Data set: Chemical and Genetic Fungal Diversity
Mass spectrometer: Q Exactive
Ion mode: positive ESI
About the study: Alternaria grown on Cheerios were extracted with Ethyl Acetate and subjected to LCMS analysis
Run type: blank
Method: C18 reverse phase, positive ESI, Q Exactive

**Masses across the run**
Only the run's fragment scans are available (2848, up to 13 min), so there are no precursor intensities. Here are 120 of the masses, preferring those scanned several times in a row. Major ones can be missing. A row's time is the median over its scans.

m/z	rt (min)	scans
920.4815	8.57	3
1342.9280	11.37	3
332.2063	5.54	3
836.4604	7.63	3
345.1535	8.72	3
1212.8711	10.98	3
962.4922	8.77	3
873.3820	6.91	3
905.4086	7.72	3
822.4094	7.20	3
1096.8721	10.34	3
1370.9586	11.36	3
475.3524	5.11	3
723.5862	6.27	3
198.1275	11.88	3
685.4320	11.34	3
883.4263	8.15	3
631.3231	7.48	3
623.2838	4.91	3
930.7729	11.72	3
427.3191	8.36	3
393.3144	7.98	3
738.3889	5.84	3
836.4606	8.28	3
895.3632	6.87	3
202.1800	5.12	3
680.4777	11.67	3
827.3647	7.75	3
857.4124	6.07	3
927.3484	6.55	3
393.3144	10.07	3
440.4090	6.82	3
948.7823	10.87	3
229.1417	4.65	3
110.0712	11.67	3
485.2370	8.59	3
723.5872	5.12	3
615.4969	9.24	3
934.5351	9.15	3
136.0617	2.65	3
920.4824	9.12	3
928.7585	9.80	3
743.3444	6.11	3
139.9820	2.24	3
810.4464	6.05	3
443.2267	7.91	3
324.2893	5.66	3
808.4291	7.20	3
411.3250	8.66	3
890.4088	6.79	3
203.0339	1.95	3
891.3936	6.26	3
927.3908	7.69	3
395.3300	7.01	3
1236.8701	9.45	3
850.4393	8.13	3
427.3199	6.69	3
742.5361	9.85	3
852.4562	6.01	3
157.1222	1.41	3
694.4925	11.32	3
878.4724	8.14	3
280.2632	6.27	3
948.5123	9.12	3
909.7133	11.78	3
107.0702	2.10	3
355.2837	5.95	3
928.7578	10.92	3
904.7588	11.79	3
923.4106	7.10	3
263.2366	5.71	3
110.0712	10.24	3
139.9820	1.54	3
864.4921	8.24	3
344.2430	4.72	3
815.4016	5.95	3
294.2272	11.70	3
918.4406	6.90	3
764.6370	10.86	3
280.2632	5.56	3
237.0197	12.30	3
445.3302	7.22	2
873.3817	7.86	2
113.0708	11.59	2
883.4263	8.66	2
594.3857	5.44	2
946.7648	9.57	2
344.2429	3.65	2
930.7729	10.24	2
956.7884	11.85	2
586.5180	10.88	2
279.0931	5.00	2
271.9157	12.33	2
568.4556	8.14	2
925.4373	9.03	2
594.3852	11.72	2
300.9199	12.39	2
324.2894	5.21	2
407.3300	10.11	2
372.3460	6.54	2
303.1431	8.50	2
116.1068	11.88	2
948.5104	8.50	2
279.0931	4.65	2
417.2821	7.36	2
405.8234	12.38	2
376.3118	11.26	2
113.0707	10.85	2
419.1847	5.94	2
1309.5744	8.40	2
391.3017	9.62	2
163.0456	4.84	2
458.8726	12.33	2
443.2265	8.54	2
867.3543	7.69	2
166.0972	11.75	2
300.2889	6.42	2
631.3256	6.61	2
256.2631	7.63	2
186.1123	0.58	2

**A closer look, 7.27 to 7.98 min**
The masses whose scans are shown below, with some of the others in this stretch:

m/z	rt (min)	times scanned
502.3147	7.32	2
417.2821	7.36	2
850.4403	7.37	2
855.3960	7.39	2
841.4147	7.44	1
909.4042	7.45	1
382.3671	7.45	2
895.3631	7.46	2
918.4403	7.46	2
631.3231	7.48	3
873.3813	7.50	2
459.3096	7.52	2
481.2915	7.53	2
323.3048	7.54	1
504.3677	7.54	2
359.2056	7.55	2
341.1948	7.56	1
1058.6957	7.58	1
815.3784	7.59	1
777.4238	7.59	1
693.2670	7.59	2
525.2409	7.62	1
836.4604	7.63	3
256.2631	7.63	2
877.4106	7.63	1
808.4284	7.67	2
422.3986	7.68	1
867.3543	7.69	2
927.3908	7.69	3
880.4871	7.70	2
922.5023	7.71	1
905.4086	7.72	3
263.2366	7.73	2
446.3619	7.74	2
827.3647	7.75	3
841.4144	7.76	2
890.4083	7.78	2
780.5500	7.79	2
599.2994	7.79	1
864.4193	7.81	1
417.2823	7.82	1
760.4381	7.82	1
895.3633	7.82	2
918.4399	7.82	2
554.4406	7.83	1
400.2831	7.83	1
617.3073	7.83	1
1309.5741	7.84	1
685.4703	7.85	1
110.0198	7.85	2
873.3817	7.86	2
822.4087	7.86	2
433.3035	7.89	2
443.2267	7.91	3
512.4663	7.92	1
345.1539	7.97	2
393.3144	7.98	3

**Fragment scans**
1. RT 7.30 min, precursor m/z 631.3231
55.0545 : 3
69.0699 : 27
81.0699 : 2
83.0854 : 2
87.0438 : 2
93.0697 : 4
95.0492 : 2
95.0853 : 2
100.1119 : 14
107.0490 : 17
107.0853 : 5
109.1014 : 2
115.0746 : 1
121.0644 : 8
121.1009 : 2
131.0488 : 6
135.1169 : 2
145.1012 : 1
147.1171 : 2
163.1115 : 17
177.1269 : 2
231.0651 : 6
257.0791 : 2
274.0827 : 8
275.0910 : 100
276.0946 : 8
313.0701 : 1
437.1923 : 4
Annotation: Low-mass fragments fit 163.1115 C11H15O+, 121.0644 C8H9O+, 107.0490 C7H7O+, 100.1119 C6H14N+, 69.0699 C5H9+. Formula: undetermined. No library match.

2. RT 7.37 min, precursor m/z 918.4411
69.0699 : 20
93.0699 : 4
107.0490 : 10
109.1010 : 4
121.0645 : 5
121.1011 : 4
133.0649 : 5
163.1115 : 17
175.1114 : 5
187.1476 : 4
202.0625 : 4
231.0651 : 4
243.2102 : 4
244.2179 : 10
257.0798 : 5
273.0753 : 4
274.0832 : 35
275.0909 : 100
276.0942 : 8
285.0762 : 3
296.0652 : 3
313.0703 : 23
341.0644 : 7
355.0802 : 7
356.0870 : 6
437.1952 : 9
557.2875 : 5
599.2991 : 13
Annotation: Low-mass fragments fit 163.1115 C11H15O+, 121.0645 C8H9O+, 107.0490 C7H7O+, 69.0699 C5H9+. Formula: undetermined. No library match.

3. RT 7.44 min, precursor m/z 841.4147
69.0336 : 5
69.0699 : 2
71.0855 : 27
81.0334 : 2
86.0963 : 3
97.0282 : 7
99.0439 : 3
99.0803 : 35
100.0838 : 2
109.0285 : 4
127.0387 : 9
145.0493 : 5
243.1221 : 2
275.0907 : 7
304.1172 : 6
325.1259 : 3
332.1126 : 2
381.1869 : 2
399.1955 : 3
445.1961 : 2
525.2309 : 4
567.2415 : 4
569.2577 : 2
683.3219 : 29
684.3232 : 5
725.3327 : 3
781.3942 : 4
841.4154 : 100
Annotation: Ion formula probably C40H66NaO17+.
Peaks: 841.4154 C40H66NaO17+ (precursor); 781.3942 C38H62NaO15+ loss of C2H4O2; 725.3327 C34H54NaO15+; 683.3219 C32H52NaO14+; 445.1961 C35H25+; 399.1955 C27H27O3+; 381.1869 C18H30NaO7+; 325.1259 C14H22NaO7+; 275.0907 C15H15O5+; 243.1221 C12H19O5+; 145.0493 C6H9O4+; 127.0387 C6H7O3+; 109.0285 C6H5O2+; 99.0803 C6H11O+; 99.0439 C5H7O2+; 97.0282 C5H5O2+; 81.0334 C5H5O+; 71.0855 C5H11+; 69.0699 C5H9+; 69.0336 C4H5O+

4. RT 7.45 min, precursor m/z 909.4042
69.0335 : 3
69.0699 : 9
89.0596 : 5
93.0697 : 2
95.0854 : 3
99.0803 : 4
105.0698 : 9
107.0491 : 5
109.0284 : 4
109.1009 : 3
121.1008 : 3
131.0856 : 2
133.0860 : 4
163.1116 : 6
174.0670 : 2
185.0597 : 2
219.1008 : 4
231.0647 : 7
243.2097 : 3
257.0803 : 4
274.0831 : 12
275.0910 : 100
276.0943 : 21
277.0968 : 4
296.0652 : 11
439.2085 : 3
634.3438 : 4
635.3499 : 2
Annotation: Low-mass fragments fit 163.1116 C11H15O+, 105.0698 C8H9+, 69.0699 C5H9+. Formula: undetermined. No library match.

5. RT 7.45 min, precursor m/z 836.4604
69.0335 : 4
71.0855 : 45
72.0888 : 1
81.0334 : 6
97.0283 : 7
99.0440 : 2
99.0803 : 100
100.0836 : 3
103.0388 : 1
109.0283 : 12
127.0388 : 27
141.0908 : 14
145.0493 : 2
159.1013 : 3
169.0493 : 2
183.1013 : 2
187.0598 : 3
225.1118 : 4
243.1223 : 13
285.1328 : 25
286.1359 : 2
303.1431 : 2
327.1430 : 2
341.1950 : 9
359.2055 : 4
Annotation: Low-mass fragments fit 141.0908 C8H13O2+, 127.0388 C6H7O3+, 109.0283 C6H5O2+, 99.0803 C6H11O+, 97.0283 C5H5O2+, 81.0334 C5H5O+, 71.0855 C5H11+. Formula: undetermined. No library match.

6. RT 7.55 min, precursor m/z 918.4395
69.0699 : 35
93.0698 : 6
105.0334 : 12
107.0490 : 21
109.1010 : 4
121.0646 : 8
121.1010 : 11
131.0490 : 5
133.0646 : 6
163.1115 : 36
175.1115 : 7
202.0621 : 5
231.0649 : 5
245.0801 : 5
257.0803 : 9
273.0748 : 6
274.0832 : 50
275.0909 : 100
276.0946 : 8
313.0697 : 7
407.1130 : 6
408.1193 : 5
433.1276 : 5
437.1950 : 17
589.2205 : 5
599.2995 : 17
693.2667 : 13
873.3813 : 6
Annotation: Low-mass fragments fit 163.1115 C11H15O+, 121.1010 C9H13+, 121.0646 C8H9O+, 107.0490 C7H7O+, 93.0698 C7H9+, 69.0699 C5H9+. Formula: undetermined. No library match.

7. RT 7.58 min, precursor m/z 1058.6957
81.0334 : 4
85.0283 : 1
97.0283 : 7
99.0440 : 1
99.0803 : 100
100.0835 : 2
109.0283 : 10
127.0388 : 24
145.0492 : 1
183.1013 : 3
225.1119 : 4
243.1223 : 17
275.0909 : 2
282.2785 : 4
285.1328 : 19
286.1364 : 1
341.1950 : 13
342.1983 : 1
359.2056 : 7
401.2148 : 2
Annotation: Low-mass fragments fit 127.0388 C6H7O3+, 109.0283 C6H5O2+, 99.0803 C6H11O+, 97.0283 C5H5O2+. Formula: undetermined. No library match.

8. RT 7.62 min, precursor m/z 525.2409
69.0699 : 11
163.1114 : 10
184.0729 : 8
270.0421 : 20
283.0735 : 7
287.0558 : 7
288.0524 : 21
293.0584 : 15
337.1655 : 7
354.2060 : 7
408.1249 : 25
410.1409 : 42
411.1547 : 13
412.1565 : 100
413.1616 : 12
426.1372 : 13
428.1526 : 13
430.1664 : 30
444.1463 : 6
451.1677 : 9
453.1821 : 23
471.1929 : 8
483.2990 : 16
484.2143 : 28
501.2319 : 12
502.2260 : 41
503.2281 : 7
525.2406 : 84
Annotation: Low-mass fragments fit 163.1114 C11H15O+, 69.0699 C5H9+. Formula: undetermined. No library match.

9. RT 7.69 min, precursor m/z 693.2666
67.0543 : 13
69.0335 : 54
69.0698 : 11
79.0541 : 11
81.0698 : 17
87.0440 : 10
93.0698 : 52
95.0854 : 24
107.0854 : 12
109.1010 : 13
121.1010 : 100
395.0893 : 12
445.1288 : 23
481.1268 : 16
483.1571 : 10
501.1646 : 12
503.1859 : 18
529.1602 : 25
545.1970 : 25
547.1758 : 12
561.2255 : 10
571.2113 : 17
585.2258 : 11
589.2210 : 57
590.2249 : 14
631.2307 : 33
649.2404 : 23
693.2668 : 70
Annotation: Losses from the precursor: C5H8O4 to 561.2255. Low-mass fragments fit 121.1010 C9H13+, 109.1010 C8H13+, 107.0854 C8H11+, 95.0854 C7H11+, 93.0698 C7H9+, 87.0440 C4H7O2+, 81.0698 C6H9+, 79.0541 C6H7+, 69.0698 C5H9+, 69.0335 C4H5O+, 67.0543 C5H7+. Formula: undetermined. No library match.

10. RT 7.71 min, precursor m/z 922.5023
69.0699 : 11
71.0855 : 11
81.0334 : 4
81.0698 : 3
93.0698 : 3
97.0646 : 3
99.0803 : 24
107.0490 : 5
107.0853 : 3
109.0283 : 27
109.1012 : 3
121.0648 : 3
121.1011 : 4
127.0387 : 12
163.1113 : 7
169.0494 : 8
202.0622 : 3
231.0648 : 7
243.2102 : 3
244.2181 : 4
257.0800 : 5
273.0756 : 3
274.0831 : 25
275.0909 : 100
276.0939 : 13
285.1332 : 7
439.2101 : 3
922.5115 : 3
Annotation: Low-mass fragments fit 169.0494 C8H9O4+, 163.1113 C11H15O+, 127.0387 C6H7O3+, 109.0283 C6H5O2+, 107.0490 C7H7O+, 99.0803 C6H11O+, 71.0855 C5H11+, 69.0699 C5H9+. Formula: undetermined. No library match.

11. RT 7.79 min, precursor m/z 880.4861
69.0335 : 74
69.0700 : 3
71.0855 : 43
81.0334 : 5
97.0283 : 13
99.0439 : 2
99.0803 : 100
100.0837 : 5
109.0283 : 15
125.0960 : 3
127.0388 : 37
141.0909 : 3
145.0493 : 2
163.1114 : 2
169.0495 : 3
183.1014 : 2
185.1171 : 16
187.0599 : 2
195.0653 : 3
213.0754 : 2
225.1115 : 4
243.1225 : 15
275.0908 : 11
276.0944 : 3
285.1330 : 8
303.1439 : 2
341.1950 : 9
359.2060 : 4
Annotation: Low-mass fragments fit 127.0388 C6H7O3+, 109.0283 C6H5O2+, 99.0803 C6H11O+, 97.0283 C5H5O2+, 81.0334 C5H5O+, 71.0855 C5H11+, 69.0335 C4H5O+. Formula: undetermined. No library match.

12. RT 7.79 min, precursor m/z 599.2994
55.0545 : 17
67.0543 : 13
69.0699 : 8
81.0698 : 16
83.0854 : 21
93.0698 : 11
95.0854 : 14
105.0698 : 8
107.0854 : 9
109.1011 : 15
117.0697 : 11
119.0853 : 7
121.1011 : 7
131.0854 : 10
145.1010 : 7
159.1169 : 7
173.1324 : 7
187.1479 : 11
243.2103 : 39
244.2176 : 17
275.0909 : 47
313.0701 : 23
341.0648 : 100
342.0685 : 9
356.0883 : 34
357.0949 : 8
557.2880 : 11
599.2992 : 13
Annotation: Losses from the precursor: C2H2O to 557.2880. Ranked ion formulas (unconfirmed): C37H43O7+, score 0.64. Top candidate: [M+H]+ of C37H42O7. Assuming C37H43O7+: assigned ions: 557.2880 C35H41O6+, 341.0648 C18H13O7+, 313.0701 C17H13O6+, 275.0909 C15H15O5+, 243.2103 C18H27+, 187.1479 C14H19+, 173.1324 C13H17+, 159.1169 C12H15+, 145.1010 C11H13+, 131.0854 C10H11+, 121.1011 C9H13+, 119.0853 C9H11+, 117.0697 C9H9+, 109.1011 C8H13+, 107.0854 C8H11+, 105.0698 C8H9+, 95.0854 C7H11+, 93.0698 C7H9+, 83.0854 C6H11+, 81.0698 C6H9+, 69.0699 C5H9+, 67.0543 C5H7+, 55.0545 C4H7+. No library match.

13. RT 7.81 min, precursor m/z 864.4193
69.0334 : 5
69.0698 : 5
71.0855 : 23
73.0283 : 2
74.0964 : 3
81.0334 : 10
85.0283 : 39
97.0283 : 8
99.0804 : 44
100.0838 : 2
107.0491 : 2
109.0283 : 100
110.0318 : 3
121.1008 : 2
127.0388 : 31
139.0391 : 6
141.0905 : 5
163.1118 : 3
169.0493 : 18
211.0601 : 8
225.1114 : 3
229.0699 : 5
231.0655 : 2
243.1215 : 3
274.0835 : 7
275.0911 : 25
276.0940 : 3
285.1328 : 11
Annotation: Tentatively CCC(C)CC(=O)OC1C(COC(C)=O)OC(OC2(COC(C)=O)OC(COC(C)=O)C(OC(C)=O)C2OC(C)=O)C(OC(=O)CC(C)CC)C1OC(=O)CC(C)CC or a related isomer (C40H62O19, [M+NH4]+).
Peaks: 285.1328 C14H21O6+; 275.0911 C15H15O5+; 229.0699 C10H13O6+; 211.0601 C10H11O5+; 169.0493 C8H9O4+; 141.0905 C8H13O2+; 139.0391 C7H7O3+; 127.0388 C6H7O3+; 109.0283 C6H5O2+; 99.0804 C6H11O+; 97.0283 C5H5O2+; 85.0283 C4H5O2+; 81.0334 C5H5O+; 71.0855 C5H11+; 69.0698 C5H9+; 69.0334 C4H5O+

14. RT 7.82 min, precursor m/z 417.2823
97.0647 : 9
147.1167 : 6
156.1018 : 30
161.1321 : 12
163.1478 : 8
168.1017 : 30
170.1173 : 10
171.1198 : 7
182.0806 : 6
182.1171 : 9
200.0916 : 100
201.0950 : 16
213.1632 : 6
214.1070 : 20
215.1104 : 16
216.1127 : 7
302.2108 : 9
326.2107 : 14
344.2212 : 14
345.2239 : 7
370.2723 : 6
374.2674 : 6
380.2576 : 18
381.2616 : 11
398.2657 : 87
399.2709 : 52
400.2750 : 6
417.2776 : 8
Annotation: Ion C25H38NO4+, likely [M+H]+ of C25H37NO4; structure open. The selected precursor is its M+1 isotope peak.

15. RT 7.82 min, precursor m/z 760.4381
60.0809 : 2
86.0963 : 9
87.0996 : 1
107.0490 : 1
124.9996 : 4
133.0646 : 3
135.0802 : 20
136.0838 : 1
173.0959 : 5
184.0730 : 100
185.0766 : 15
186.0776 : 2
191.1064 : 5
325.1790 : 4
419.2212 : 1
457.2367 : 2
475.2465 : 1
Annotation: Low-mass fragments fit 135.0802 C9H11O+, 86.0963 C5H12N+. Formula: undetermined. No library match.

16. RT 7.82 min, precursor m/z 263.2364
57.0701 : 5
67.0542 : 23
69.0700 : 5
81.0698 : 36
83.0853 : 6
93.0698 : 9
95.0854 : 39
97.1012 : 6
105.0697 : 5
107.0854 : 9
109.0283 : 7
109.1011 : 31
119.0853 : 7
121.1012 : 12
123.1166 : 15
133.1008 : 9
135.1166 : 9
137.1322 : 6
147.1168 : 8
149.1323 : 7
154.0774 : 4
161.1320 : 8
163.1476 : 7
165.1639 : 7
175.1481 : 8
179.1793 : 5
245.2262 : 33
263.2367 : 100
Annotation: Composition C18H31O+; not identified further.
Peaks: 263.2367 C18H31O+ (precursor); 245.2262 C18H29+ loss of H2O; 179.1793 C13H23+ loss of C5H8O; 175.1481 C13H19+ loss of C5H12O; 165.1639 C12H21+ loss of C6H10O; 163.1476 C12H19+; 161.1320 C12H17+; 149.1323 C11H17+; 147.1168 C11H15+; 137.1322 C10H17+; 135.1166 C10H15+; 133.1008 C10H13+; 123.1166 C9H15+; 121.1012 C9H13+; 119.0853 C9H11+; 109.1011 C8H13+; 107.0854 C8H11+; 105.0697 C8H9+; 97.1012 C7H13+; 95.0854 C7H11+; 93.0698 C7H9+; 83.0853 C6H11+; 81.0698 C6H9+; 69.0700 C5H9+; 67.0542 C5H7+; 57.0701 C4H9+

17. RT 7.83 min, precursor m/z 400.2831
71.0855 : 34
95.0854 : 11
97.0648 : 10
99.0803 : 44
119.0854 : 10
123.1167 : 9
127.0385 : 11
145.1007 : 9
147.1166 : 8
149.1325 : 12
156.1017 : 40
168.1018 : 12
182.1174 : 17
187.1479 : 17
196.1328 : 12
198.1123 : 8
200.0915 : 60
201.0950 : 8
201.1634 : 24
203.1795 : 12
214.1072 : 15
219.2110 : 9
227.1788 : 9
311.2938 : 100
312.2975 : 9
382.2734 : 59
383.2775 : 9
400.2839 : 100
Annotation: Ion C25H38NO3+, likely [M+H]+ of C25H37NO3; structure open.
Peaks: 400.2839 C25H38NO3+ (precursor); 382.2734 C25H36NO2+ loss of H2O; 227.1788 C17H23+; 219.2110 C16H27+; 203.1795 C15H23+; 201.1634 C15H21+; 198.1123 C10H16NO3+; 196.1328 C11H18NO2+; 187.1479 C14H19+; 182.1174 C10H16NO2+; 168.1018 C9H14NO2+; 156.1017 C8H14NO2+; 149.1325 C11H17+; 147.1166 C11H15+; 145.1007 C11H13+; 127.0385 C6H7O3+; 123.1167 C9H15+; 119.0854 C9H11+; 99.0803 C6H11O+; 97.0648 C6H9O+; 95.0854 C7H11+; 71.0855 C5H11+

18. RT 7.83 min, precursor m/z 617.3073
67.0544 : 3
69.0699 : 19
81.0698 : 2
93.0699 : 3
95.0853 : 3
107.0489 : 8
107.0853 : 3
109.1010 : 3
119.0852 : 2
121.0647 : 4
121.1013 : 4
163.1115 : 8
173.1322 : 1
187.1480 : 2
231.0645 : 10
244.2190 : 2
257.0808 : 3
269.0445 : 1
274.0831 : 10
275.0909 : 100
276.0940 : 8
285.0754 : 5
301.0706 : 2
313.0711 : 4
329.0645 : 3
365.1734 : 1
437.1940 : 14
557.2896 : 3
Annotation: Low-mass fragments fit 163.1115 C11H15O+, 107.0489 C7H7O+, 69.0699 C5H9+. Ranked ion formulas (unconfirmed): C35H46NaO8+, score 0.28. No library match.

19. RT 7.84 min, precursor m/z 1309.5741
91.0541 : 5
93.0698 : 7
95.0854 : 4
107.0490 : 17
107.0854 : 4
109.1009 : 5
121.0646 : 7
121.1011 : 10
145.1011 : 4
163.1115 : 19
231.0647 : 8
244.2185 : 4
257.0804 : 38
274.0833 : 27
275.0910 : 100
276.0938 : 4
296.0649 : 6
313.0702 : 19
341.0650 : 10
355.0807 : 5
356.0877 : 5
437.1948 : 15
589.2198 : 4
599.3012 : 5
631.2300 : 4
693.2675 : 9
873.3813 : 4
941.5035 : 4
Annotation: Low-mass fragments fit 163.1115 C11H15O+, 121.1011 C9H13+, 121.0646 C8H9O+, 109.1009 C8H13+, 107.0490 C7H7O+, 93.0698 C7H9+, 91.0541 C7H7+. Formula: undetermined. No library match.

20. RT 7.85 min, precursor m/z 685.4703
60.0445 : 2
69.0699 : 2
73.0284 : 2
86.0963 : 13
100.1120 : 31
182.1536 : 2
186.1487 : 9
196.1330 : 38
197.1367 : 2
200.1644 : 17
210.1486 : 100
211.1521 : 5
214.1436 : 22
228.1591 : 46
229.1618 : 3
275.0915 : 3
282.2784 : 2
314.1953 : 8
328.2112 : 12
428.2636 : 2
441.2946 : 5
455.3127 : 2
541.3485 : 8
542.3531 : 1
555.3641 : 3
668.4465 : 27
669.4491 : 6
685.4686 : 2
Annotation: Ion C35H65N4O9+, likely [M+NH4]+ of C35H61N3O9; structure open. Likely class: Peptidomimetics.
Possible structures for C35H61N3O9 [M+NH4]+ (probability): Enniatin A1, CCC(C)C1C(=O)OC(C(C)C)C(=O)N(C)C(C(C)CC)C(=O)OC(C(C)C)C(=O)N(C)C(C(C)C)C(=O)OC(C(C)C)C(=O)N1C: 10%; CCC(C)C1C(=O)OC(C(C)C)C(=O)N(C)C(CC(C)C)C(=O)OC(C(C)C)C(=O)N(C)C(C(C)C)C(=O)OC(C(C)C)C(=O)N1C: 3%; something else: 87%
Peaks: 685.4686 C35H65N4O9+ (precursor); 668.4465 C35H62N3O9+ loss of NH3; 541.3485 C28H49N2O8+; 441.2946 C23H41N2O6+; 328.2112 C17H30NO5+; 314.1953 C16H28NO5+; 228.1591 C12H22NO3+; 214.1436 C11H20NO3+; 210.1486 C12H20NO2+; 200.1644 C11H22NO2+; 196.1330 C11H18NO2+; 186.1487 C10H20NO2+; 100.1120 C6H14N+; 86.0963 C5H12N+

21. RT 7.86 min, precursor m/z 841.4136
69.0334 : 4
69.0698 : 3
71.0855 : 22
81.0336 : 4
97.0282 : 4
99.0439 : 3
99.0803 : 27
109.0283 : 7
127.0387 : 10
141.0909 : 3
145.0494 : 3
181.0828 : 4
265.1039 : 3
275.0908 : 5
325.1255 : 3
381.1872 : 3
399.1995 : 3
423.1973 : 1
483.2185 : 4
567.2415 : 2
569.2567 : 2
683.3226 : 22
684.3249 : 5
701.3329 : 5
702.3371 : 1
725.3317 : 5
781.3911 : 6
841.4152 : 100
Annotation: Ion formula probably C40H66NaO17+.
Peaks: 841.4152 C40H66NaO17+ (precursor); 725.3317 C34H54NaO15+; 701.3329 C32H54NaO15+; 683.3226 C32H52NaO14+; 483.2185 C22H36NaO10+; 423.1973 C20H32NaO8+; 381.1872 C18H30NaO7+; 325.1255 C14H22NaO7+; 275.0908 C15H15O5+; 265.1039 C12H18NaO5+; 181.0828 C8H14NaO3+; 145.0494 C6H9O4+; 141.0909 C8H13O2+; 127.0387 C6H7O3+; 109.0283 C6H5O2+; 99.0803 C6H11O+; 99.0439 C5H7O2+; 97.0282 C5H5O2+; 81.0336 C5H5O+; 71.0855 C5H11+; 69.0698 C5H9+; 69.0334 C4H5O+

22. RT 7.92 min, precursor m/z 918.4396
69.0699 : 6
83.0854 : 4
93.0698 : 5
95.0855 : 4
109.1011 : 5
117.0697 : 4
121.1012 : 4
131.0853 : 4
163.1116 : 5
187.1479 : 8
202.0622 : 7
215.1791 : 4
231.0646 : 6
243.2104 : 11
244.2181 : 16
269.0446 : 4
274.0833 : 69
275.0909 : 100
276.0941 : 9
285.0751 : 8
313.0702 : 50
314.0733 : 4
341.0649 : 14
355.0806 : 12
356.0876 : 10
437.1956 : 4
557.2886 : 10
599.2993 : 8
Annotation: Low-mass fragments fit 93.0698 C7H9+, 69.0699 C5H9+. Formula: undetermined. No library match.

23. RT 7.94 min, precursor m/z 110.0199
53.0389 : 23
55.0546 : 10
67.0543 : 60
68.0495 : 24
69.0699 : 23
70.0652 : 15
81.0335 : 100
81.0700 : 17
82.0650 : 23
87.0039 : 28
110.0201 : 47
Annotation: Formula: undetermined. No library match.

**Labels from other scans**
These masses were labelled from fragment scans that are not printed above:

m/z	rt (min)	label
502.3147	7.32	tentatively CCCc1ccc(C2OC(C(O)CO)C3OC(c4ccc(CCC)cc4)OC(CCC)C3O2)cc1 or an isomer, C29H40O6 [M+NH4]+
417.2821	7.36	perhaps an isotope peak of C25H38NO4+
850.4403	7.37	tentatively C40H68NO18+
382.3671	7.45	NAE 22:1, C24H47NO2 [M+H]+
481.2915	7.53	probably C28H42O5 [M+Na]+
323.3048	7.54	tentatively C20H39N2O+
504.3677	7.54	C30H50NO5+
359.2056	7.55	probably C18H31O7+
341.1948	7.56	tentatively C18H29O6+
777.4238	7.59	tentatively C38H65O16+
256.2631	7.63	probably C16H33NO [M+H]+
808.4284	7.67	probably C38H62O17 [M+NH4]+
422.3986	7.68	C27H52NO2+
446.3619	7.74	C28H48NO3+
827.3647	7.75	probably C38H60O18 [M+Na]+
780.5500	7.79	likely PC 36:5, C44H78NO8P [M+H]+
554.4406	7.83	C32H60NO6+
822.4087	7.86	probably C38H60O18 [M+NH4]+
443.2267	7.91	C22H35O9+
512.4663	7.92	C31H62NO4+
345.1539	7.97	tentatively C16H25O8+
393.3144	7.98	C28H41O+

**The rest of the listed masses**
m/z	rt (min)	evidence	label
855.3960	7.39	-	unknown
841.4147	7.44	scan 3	tentatively C40H66NaO17+
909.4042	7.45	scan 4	unknown
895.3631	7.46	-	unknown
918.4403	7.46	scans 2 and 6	unknown
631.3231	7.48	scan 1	unknown
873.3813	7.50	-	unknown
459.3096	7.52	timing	probably [M+H]+ of the molecule that gives 481.2915 (C28H42O5)
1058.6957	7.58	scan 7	unknown
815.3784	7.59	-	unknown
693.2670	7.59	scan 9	unknown
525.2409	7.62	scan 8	unknown
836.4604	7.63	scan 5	unknown
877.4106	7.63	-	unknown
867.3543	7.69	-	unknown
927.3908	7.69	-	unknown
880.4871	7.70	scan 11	unknown
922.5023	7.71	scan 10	unknown
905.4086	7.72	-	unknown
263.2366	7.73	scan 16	C18H31O+
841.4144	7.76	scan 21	tentatively C40H66NaO17+
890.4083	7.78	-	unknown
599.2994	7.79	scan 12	unknown
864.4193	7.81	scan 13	tentatively CCC(C)CC(=O)OC1C(COC(C)=O)OC(OC2(COC(C)=O)OC(COC(C)=O)C(OC(C)=O)C2OC(C)=O)C(OC(=O)CC(C)CC)C1OC(=O)CC(C)CC or an isomer, C40H62O19 [M+NH4]+
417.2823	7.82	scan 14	perhaps an isotope peak of C25H38NO4+
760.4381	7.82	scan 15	unknown
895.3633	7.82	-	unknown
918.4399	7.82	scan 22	unknown
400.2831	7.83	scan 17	probably C25H37NO3 [M+H]+
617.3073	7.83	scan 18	unknown
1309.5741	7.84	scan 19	unknown
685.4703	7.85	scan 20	probably C35H61N3O9 [M+NH4]+
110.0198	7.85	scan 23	unknown
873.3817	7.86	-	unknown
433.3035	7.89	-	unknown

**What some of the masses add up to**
- At 7.53 min, 2 masses probably come from one molecule, C28H42O5: 481.2915 [M+Na]+ and 459.3096 [M+H]+.